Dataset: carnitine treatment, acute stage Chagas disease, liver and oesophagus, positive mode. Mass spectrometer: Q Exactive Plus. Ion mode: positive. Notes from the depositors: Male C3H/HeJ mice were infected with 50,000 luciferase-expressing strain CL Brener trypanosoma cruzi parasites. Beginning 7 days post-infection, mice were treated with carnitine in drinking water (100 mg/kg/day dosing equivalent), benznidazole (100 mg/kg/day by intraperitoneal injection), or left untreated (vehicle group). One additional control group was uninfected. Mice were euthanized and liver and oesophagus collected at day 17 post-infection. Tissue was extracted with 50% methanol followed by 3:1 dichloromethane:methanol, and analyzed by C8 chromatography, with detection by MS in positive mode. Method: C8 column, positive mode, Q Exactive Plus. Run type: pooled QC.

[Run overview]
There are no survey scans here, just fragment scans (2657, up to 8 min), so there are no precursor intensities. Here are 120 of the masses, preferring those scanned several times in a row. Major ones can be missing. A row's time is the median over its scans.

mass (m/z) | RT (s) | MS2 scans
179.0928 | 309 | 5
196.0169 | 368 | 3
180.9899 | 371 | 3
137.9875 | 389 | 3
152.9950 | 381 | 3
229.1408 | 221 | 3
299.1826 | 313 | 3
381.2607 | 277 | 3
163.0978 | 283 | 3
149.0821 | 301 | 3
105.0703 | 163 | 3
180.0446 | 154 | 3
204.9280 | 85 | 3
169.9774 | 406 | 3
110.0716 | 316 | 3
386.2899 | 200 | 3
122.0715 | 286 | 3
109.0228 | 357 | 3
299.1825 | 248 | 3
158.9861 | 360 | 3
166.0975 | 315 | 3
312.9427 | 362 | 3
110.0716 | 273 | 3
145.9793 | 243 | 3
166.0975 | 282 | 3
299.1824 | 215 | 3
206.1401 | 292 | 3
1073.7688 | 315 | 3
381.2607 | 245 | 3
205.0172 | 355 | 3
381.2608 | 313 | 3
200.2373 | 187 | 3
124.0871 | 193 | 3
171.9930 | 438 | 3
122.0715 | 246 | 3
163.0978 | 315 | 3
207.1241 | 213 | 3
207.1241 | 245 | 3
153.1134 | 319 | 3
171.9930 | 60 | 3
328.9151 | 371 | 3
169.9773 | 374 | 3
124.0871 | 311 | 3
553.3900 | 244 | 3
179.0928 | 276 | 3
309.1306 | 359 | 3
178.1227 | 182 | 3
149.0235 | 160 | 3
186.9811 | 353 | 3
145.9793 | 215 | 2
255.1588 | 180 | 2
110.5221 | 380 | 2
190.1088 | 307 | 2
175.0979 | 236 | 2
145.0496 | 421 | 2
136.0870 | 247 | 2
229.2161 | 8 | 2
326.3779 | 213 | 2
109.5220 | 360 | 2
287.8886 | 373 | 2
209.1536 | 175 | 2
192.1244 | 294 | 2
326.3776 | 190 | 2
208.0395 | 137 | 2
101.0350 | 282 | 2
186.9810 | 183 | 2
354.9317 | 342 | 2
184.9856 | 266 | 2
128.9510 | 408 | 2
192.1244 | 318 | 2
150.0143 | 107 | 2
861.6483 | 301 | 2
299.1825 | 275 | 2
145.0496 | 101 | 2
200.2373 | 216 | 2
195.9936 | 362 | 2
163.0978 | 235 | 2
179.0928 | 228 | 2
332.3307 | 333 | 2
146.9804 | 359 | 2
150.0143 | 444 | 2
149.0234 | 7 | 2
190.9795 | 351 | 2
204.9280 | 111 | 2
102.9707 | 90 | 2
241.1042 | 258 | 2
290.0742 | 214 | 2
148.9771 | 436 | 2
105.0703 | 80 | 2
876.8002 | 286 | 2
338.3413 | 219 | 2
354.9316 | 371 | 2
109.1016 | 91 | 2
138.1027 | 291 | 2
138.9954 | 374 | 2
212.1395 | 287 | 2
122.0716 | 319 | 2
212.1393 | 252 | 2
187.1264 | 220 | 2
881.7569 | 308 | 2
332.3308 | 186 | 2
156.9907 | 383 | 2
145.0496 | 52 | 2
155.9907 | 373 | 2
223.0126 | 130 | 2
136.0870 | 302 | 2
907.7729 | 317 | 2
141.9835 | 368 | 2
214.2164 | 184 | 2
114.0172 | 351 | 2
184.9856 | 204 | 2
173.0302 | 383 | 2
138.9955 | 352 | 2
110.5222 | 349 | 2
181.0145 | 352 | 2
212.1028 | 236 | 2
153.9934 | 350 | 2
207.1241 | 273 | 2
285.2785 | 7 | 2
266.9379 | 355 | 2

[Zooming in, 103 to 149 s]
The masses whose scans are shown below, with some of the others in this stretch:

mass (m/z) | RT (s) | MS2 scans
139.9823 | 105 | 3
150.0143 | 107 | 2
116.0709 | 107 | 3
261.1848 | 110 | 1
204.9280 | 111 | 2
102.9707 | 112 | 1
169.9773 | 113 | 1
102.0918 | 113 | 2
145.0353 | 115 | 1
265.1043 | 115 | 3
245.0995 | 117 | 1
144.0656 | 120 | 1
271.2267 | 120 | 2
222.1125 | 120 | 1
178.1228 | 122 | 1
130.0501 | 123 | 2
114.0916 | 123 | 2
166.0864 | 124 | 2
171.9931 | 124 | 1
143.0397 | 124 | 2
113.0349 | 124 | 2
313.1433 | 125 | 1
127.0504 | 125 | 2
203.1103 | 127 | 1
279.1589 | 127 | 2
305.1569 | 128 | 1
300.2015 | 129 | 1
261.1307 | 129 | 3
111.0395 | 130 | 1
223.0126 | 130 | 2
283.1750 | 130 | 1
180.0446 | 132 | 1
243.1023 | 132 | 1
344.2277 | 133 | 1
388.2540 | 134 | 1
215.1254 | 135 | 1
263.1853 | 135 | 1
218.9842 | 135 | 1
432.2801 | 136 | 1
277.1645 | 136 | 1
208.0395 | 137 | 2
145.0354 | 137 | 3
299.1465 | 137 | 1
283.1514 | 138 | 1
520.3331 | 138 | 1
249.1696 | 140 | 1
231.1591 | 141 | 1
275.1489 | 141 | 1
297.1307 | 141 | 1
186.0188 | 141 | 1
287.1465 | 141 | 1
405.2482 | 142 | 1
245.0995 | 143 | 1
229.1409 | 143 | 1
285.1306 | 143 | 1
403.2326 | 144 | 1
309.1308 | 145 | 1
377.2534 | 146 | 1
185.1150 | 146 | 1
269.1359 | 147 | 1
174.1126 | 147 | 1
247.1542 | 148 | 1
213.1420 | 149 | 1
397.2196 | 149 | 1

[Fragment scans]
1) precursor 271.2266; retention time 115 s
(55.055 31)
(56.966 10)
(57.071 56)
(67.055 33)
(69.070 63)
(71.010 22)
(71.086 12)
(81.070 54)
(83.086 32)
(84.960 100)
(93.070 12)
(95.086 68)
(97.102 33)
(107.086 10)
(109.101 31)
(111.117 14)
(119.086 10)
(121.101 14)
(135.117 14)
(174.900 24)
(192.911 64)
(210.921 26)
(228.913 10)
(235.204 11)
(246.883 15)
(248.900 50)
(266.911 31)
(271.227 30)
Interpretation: Ion formula probably C16H31O3+. Confidence 0.50.
Peak formulas, by exact mass: 55.055: C4H7+; 57.071: C4H9+; 67.055: C5H7+; 69.070: C5H9+; 71.086: C5H11+; 81.070: C6H9+ (loss of C10H22O3); 83.086: C6H11+ (loss of C10H20O3); 93.070: C7H9+; 95.086: C7H11+ (loss of C9H20O3); 97.102: C7H13+ (loss of C9H18O3); 107.086: C8H11+; 109.101: C8H13+ (loss of C8H18O3); 111.117: C8H15+ (loss of C8H16O3); 119.086: C9H11+; 121.101: C9H13+; 135.117: C10H15+; 271.227: C16H31O3+ (precursor)

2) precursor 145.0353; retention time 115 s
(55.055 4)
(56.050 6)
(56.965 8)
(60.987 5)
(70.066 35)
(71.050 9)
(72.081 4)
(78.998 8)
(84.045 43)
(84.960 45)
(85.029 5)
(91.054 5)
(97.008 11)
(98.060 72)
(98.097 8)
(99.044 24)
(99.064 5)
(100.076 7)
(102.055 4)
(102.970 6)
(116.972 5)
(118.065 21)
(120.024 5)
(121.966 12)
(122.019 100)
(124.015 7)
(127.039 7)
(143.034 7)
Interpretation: Likely inorganic or metal-containing ion. A better scan would help confirm this. Confidence 0.77.

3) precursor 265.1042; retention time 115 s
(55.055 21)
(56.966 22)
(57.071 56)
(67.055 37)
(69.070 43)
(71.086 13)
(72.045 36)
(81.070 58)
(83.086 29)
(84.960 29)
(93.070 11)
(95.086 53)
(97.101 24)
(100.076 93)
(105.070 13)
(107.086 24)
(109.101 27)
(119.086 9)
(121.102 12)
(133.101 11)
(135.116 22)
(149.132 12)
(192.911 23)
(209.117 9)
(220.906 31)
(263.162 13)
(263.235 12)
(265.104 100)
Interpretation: Ion formula probably C12H18NaO5+. A better scan would help confirm this. Confidence 0.69.
Peak formulas, by exact mass: 55.055: C4H7+; 57.071: C4H9+; 67.055: C5H7+ (loss of C7H11NaO5); 69.070: C5H9+ (loss of C7H9NaO5); 71.086: C5H11+ (loss of C7H7NaO5); 81.070: C6H9+ (loss of C6H9NaO5); 83.086: C6H11+ (loss of C6H7NaO5); 93.070: C7H9+ (loss of C5H9NaO5); 95.086: C7H11+ (loss of C5H7NaO5); 97.101: C7H13+ (loss of C5H5NaO5); 105.070: C8H9+ (loss of C4H9NaO5); 107.086: C8H11+ (loss of C4H7NaO5); 109.101: C8H13+ (loss of C4H5NaO5); 119.086: C9H11+ (loss of C3H7NaO5); 121.102: C9H13+ (loss of C3H5NaO5); 133.101: C10H13+ (loss of C2H5NaO5); 135.116: C10H15+ (loss of C2H3NaO5); 265.104: C12H18NaO5+ (precursor)

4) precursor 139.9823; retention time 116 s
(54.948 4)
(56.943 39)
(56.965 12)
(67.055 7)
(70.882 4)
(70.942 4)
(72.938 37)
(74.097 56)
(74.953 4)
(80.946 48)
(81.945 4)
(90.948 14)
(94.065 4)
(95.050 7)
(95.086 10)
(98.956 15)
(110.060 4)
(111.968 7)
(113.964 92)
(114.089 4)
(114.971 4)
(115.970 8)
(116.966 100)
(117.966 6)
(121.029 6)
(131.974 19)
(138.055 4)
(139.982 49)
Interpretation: Likely inorganic or metal-containing ion. Confidence 0.80.

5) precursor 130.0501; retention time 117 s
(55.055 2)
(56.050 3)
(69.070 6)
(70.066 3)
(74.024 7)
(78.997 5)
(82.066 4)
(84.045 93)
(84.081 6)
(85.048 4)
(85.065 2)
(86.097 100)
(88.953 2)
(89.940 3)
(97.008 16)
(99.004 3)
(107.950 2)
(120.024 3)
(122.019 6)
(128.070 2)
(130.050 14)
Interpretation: Ion formula C5H8NO3+; adduct and structure open. Much of the strong signal is not assigned to this ion.

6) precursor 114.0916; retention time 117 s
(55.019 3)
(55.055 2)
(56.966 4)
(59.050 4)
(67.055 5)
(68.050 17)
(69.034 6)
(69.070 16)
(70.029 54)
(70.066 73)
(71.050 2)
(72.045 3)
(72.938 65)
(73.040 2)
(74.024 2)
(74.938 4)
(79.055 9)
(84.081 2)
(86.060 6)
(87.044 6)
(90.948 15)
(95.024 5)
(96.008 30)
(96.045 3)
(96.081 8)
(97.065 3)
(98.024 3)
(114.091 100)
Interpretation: C6H12NO+; most likely C6H11NO as [M+H]+. No structure assigned. Confidence 0.86.
Peak formulas, by exact mass: 59.050: C3H7O+ (loss of C3H5N); 67.055: C5H7+ (loss of CH5NO); 68.050: C4H6N+ (loss of C2H6O); 69.034: C4H5O+ (loss of C2H7N); 69.070: C5H9+ (loss of CH3NO); 70.029: C3H4NO+ (loss of C3H8); 70.066: C4H8N+ (loss of C2H4O); 72.045: C3H6NO+ (loss of C3H6); 79.055: C6H7+ (loss of H2O + NH3); 86.060: C4H8NO+ (loss of C2H4); 96.081: C6H10N+ (loss of H2O); 97.065: C6H9O+ (loss of NH3); 114.091: C6H12NO+ (precursor)
Chance of each structure: 7% Aminocaproic acid, NCCCCCC(=O)O as [M+H-H2O]+; 4% 2,4,5-trimethyl-2,5-dihydro-1,3-oxazole, CC1=NC(C)OC1C as [M+H]+; 3% 2-[[(1E)-buta-1,3-dienyl]amino]ethanol, C=CC=CNCCO as [M+H]+; 86% none of these

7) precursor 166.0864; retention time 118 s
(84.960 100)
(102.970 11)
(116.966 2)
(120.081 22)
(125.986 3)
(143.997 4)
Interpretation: Ion formula C9H12NO2+; adduct and structure open. Much of the strong signal is not assigned to this ion.

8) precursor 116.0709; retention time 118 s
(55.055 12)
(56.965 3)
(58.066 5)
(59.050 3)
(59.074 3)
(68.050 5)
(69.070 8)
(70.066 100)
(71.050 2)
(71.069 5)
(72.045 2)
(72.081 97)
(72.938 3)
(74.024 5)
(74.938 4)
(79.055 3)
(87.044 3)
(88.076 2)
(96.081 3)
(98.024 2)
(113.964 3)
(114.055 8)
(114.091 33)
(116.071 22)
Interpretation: Tentatively Proline, O=C(O)C1CCCN1 (C5H9NO2, [M+H]+). Confidence 0.67.
Peak formulas, by exact mass: 55.055: C4H7+ (loss of CH3NO2); 58.066: C3H8N+ (loss of C2H2O2); 68.050: C4H6N+ (loss of CH4O2); 70.066: C4H8N+ (loss of CH2O2); 72.081: C4H10N+ (loss of CO2); 74.024: C2H4NO2+ (loss of C3H6); 116.071: C5H10NO2+ (precursor)
Chance of each structure for C5H9NO2 [M+H]+: 67% Proline, O=C(O)C1CCCN1; 4% 2-imino-3-methylbutanoic acid, CC(C)C(=N)C(=O)O; 3% 2-(prop-1-enylamino)acetic acid, CC=CNCC(=O)O; 26% none of these

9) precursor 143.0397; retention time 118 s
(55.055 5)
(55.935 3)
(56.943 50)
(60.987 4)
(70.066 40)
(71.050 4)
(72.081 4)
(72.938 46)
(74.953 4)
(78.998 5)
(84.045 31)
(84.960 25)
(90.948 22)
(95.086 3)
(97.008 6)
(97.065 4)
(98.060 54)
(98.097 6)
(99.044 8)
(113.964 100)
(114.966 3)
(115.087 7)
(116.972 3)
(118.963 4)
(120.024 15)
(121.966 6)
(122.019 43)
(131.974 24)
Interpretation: Likely inorganic or metal-containing ion. A better scan would help confirm this. Confidence 0.78.

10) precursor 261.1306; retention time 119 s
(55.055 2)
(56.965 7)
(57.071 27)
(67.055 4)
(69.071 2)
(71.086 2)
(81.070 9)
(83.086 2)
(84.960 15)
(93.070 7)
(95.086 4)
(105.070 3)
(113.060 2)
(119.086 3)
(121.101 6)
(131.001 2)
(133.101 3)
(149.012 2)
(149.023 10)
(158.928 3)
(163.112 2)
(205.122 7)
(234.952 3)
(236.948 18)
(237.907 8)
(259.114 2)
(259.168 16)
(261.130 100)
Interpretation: Ion formula probably C10H22NaO6+. Another ion of the same compound would help confirm this.

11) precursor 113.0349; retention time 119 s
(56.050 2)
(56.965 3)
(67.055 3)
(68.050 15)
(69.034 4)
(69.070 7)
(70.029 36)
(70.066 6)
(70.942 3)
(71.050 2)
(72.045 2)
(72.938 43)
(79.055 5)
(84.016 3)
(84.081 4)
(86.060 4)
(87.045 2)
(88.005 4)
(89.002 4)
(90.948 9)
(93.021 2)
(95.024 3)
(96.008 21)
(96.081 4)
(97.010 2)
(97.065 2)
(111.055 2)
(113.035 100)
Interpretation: Ion formula C4H5N2O2+; adduct and structure open.

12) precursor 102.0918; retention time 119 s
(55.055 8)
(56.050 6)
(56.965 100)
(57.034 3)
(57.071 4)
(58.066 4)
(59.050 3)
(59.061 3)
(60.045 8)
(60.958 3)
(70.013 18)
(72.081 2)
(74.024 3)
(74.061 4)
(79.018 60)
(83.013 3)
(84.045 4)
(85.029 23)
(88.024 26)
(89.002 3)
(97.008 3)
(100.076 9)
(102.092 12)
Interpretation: Ion formula probably C5H12NO+. Much of the strong signal is not assigned to this ion.

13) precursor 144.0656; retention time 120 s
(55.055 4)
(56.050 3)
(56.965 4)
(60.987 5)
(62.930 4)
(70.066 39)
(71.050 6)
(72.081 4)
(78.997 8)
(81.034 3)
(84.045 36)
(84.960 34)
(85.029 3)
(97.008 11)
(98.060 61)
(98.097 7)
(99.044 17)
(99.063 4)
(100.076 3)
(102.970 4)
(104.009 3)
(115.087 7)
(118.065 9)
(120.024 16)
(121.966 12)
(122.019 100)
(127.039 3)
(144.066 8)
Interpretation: Ion formula C6H10NO3+; adduct and structure open. A better scan would help confirm this. Much of the strong signal is not assigned to this ion.

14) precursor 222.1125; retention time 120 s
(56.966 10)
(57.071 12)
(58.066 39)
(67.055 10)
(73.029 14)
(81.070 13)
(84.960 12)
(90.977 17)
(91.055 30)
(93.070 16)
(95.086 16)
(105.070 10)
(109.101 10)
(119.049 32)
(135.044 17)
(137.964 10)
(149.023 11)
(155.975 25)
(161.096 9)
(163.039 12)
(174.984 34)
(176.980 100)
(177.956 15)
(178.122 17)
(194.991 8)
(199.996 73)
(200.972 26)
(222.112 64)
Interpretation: Ion formula probably C12H16NO3+. A better scan would help confirm this. Much of the strong signal is not assigned to this ion.

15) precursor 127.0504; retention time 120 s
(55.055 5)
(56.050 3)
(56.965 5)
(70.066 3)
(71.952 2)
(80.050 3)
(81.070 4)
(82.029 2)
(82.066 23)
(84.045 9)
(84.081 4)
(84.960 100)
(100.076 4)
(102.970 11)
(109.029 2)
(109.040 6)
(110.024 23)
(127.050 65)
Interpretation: C5H7N2O2+; most likely C5H6N2O2 as [M+H]+. No structure assigned. Much of the strong signal is not assigned to this ion.

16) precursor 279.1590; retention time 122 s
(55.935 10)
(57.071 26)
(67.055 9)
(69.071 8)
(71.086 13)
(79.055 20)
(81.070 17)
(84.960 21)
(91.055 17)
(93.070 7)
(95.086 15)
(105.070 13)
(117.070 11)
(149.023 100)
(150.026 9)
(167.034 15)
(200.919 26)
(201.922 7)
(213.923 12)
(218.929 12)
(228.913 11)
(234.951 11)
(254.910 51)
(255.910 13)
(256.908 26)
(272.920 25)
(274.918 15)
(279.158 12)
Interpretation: Ion formula C16H23O4+; adduct and structure open. Confidence 0.99.
Peak formulas, by exact mass: 57.071: C4H9+; 67.055: C5H7+; 69.071: C5H9+; 71.086: C5H11+; 79.055: C6H7+; 81.070: C6H9+ (loss of C10H14O4); 91.055: C7H7+ (loss of C9H16O4); 93.070: C7H9+ (loss of C9H14O4); 95.086: C7H11+ (loss of C9H12O4); 105.070: C8H9+ (loss of C8H14O4); 117.070: C9H9+ (loss of C7H14O4); 149.023: C8H5O3+ (loss of C8H18O); 167.034: C8H7O4+ (loss of C8H16); 279.158: C16H23O4+ (precursor)
Chance of each structure for C16H22O4 [M+H]+: 7% Octyl hydrogen phthalate, CCCCCCCCOC(=O)c1ccccc1C(=O)O; 5% Dibutyl phthalate, CCCCOC(=O)c1ccccc1C(=O)OCCCC; 5% Diisobutyl phthalate, CC(C)COC(=O)c1ccccc1C(=O)OCC(C)C; 83% none of these

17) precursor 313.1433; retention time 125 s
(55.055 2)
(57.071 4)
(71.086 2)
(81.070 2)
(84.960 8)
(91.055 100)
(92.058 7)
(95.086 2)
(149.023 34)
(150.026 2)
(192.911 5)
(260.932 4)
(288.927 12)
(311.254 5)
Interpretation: [M+H]+ of C19H20O4: Benzyl butyl phthalate, CCCCOC(=O)c1ccccc1C(=O)OCc1ccccc1, or an isomer much like it. Confidence 0.92. Likely class: Benzene and substituted derivatives.
Peak formulas, by exact mass: 91.055: C7H7+; 149.023: C8H5O3+ (loss of C11H16O)
Chance of each structure for C19H20O4 [M+H]+: 45% Benzyl butyl phthalate, CCCCOC(=O)c1ccccc1C(=O)OCc1ccccc1; 55% none of these

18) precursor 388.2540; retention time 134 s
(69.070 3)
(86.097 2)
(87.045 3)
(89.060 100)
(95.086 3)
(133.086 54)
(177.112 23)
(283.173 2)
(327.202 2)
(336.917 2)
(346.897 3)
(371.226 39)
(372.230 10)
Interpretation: [M+NH4]+ of C16H34O9: Octaethylene glycol, OCCOCCOCCOCCOCCOCCOCCOCCO. Confidence 0.90. Likely class: Organooxygen compounds.
Peak formulas, by exact mass: 89.060: C4H9O2+ (*CCOCCO); 133.086: C6H13O3+ (*CCOCCOCCO); 177.112: C8H17O4+ (*CCOCCOCCOCCO)
Chance of each structure for C16H34O9 [M+NH4]+: 90% Octaethylene glycol, OCCOCCOCCOCCOCCOCCOCCOCCO; 10% none of these

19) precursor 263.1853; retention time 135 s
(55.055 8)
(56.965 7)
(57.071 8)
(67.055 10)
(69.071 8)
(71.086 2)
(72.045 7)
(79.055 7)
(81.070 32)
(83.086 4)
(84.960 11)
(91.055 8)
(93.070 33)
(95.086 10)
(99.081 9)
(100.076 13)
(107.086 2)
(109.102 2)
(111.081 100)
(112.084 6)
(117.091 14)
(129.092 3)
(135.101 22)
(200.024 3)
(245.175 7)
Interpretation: C13H27O5+; most likely C13H26O5 as [M+H]+. No structure assigned. Confidence 0.96. Likely class: Organooxygen compounds.
Peak formulas, by exact mass: 55.055: C4H7+; 57.071: C4H9+; 67.055: C5H7+; 69.071: C5H9+ (loss of C8H18O5); 79.055: C6H7+; 81.070: C6H9+; 91.055: C7H7+; 93.070: C7H9+; 95.086: C7H11+; 99.081: C6H11O+ (loss of C7H16O4); 111.081: C7H11O+; 117.091: C6H13O2+ (loss of C7H14O3); 135.101: C6H15O3+ (loss of C7H12O2); 245.175: C13H25O4+ (loss of H2O)

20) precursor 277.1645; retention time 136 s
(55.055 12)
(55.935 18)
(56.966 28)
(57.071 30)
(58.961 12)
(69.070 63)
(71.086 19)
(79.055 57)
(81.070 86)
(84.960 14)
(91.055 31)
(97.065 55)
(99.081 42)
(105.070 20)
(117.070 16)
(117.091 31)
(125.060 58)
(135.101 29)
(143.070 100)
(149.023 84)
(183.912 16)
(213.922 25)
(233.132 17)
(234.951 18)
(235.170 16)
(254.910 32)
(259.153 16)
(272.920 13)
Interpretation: C13H25O6+; most likely C13H24O6 as [M+H]+. No structure assigned. Confidence 0.94.
Peak formulas, by exact mass: 55.055: C4H7+; 57.071: C4H9+; 69.070: C5H9+; 71.086: C5H11+; 79.055: C6H7+; 81.070: C6H9+ (loss of C7H16O6); 91.055: C7H7+; 97.065: C6H9O+ (loss of C7H16O5); 99.081: C6H11O+ (loss of C7H14O5); 105.070: C8H9+; 117.070: C9H9+; 117.091: C6H13O2+ (loss of C7H12O4); 125.060: C7H9O2+; 135.101: C6H15O3+ (loss of C7H10O3); 143.070: C7H11O3+ (loss of C6H14O3)

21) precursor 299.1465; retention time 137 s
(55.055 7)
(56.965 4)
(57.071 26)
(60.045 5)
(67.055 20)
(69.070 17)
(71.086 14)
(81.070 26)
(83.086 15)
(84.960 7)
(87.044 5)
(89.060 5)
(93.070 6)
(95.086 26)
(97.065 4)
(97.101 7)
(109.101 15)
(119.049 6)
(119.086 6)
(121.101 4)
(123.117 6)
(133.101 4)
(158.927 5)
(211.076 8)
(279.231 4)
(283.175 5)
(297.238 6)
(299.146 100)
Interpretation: Comes out with scan 20, and together they fit one molecule, C13H24O6, as [M+H]+ there and [M+Na]+ here. The ion is then C13H24NaO6+.
Peak formulas, by exact mass: 55.055: C4H7+; 57.071: C4H9+; 67.055: C5H7+; 69.070: C5H9+; 71.086: C5H11+; 81.070: C6H9+; 83.086: C6H11+; 87.044: C4H7O2+; 89.060: C4H9O2+; 93.070: C7H9+; 95.086: C7H11+; 97.065: C6H9O+; 97.101: C7H13+; 109.101: C8H13+ (loss of C5H11NaO6); 119.049: C8H7O+; 119.086: C9H11+; 121.101: C9H13+; 123.117: C9H15+ (loss of C4H9NaO6); 133.101: C10H13+; 299.146: C13H24NaO6+ (precursor)

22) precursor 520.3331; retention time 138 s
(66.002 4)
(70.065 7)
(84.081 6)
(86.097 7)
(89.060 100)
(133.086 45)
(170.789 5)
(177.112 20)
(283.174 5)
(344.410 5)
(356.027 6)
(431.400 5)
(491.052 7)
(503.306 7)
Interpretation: [M+NH4]+ of C22H46O12: undecaethylene glycol, OCCOCCOCCOCCOCCOCCOCCOCCOCCOCCOCCO. Confidence 0.92. Likely class: Organooxygen compounds.
Peak formulas, by exact mass: 89.060: C4H9O2+ (*CCOCCO); 133.086: C6H13O3+ (*CCOCCOCCO); 177.112: C8H17O4+ (*CCOCCOCCOCCO); 503.306: C22H47O12+ (loss of NH3)
Chance of each structure for C22H46O12 [M+NH4]+: 92% undecaethylene glycol, OCCOCCOCCOCCOCCOCCOCCOCCOCCOCCOCCO; 8% none of these

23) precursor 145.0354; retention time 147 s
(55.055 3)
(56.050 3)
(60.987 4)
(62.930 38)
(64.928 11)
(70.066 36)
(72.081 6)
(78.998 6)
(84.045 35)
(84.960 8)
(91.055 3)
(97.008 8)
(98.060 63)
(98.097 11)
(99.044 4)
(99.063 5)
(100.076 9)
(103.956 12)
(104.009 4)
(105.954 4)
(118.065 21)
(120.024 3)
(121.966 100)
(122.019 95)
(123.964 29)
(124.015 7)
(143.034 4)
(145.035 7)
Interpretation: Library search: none. Formula: undetermined. By mass alone: 84.045 C4H6NO+. Often a marker: 84.045 (glutamate or glutamine fragment); isomers are possible.

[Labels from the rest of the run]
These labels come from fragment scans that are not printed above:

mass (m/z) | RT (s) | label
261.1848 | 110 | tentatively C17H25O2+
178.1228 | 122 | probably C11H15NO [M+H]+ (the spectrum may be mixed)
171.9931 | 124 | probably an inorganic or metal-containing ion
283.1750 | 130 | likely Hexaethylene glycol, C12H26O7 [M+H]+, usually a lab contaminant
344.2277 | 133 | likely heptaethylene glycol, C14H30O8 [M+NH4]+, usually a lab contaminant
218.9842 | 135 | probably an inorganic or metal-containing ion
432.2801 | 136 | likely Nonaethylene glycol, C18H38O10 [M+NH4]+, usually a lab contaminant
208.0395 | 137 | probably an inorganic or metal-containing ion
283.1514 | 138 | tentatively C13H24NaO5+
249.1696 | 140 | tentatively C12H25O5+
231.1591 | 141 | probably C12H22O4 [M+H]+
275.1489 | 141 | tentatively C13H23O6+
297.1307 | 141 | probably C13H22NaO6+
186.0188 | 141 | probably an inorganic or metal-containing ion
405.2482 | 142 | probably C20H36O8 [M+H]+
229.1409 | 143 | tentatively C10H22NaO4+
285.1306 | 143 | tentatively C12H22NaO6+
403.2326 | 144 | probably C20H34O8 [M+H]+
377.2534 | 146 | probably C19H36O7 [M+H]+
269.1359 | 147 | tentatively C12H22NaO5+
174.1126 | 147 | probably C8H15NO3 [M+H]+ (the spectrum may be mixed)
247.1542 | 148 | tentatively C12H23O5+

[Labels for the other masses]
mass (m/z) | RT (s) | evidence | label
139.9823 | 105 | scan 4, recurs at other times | probably an inorganic or metal-containing ion (perhaps background, or a peak's tail)
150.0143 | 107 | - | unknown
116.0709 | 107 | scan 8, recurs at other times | tentatively Proline, C5H9NO2 [M+H]+ (perhaps background, or a peak's tail)
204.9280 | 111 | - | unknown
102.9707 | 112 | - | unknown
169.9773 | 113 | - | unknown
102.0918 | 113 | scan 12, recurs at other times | tentatively C5H12NO+ (the spectrum may be mixed) (perhaps background, or a peak's tail)
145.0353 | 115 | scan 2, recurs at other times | probably an inorganic or metal-containing ion (perhaps background, or a peak's tail)
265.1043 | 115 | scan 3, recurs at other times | tentatively C12H18NaO5+ (perhaps background, or a peak's tail)
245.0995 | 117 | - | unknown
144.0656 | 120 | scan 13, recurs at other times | probably C6H10NO3+ (the spectrum may be mixed) (perhaps background, or a peak's tail)
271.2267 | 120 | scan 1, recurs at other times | tentatively C16H31O3+ (perhaps background, or a peak's tail)
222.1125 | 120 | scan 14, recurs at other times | tentatively C12H16NO3+ (the spectrum may be mixed) (perhaps background, or a peak's tail)
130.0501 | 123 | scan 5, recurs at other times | probably C5H8NO3+ (the spectrum may be mixed) (perhaps background, or a peak's tail)
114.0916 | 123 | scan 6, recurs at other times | probably C6H11NO [M+H]+ (perhaps background, or a peak's tail)
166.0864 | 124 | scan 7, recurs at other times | probably C9H12NO2+ (the spectrum may be mixed) (perhaps background, or a peak's tail)
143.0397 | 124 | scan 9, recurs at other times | probably an inorganic or metal-containing ion (perhaps background, or a peak's tail)
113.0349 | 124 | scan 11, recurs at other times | probably C4H5N2O2+ (perhaps background, or a peak's tail)
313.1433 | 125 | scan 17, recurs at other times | Benzyl butyl phthalate or an isomer, C19H20O4 [M+H]+, usually a lab contaminant (perhaps background, or a peak's tail)
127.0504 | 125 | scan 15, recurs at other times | probably C5H6N2O2 [M+H]+ (the spectrum may be mixed) (perhaps background, or a peak's tail)
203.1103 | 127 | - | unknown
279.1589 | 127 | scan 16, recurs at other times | C16H23O4+ (perhaps background, or a peak's tail)
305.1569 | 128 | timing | probably [M+Na]+ of the molecule that gives 283.1750 (likely Hexaethylene glycol), usually a lab contaminant
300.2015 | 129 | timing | probably [M+NH4]+ of the molecule that gives 283.1750 (likely Hexaethylene glycol), usually a lab contaminant
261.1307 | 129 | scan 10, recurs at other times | tentatively C10H22NaO6+ (perhaps background, or a peak's tail)
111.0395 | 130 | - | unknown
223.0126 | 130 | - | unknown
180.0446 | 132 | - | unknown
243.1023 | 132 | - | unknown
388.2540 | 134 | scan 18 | Octaethylene glycol, C16H34O9 [M+NH4]+, usually a lab contaminant
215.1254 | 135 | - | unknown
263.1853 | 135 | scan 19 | probably C13H26O5 [M+H]+
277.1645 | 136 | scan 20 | probably C13H24O6 [M+H]+
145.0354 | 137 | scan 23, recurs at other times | unknown (perhaps background, or a peak's tail)
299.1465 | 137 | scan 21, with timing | probably [M+Na]+ of the molecule that gives 277.1645 (C13H24O6)
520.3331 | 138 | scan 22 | undecaethylene glycol, C22H46O12 [M+NH4]+, usually a lab contaminant
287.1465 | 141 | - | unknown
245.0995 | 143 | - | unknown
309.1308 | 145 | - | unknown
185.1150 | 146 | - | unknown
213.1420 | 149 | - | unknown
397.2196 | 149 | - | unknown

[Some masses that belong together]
- At 130 s, 3 masses probably come from one molecule, likely Hexaethylene glycol (C12H26O7), usually a lab contaminant: 283.1750 [M+H]+, 305.1569 [M+Na]+ and 300.2015 [M+NH4]+.
- At 136 s, 2 masses probably come from one molecule, C13H24O6: 277.1645 [M+H]+ and 299.1465 [M+Na]+.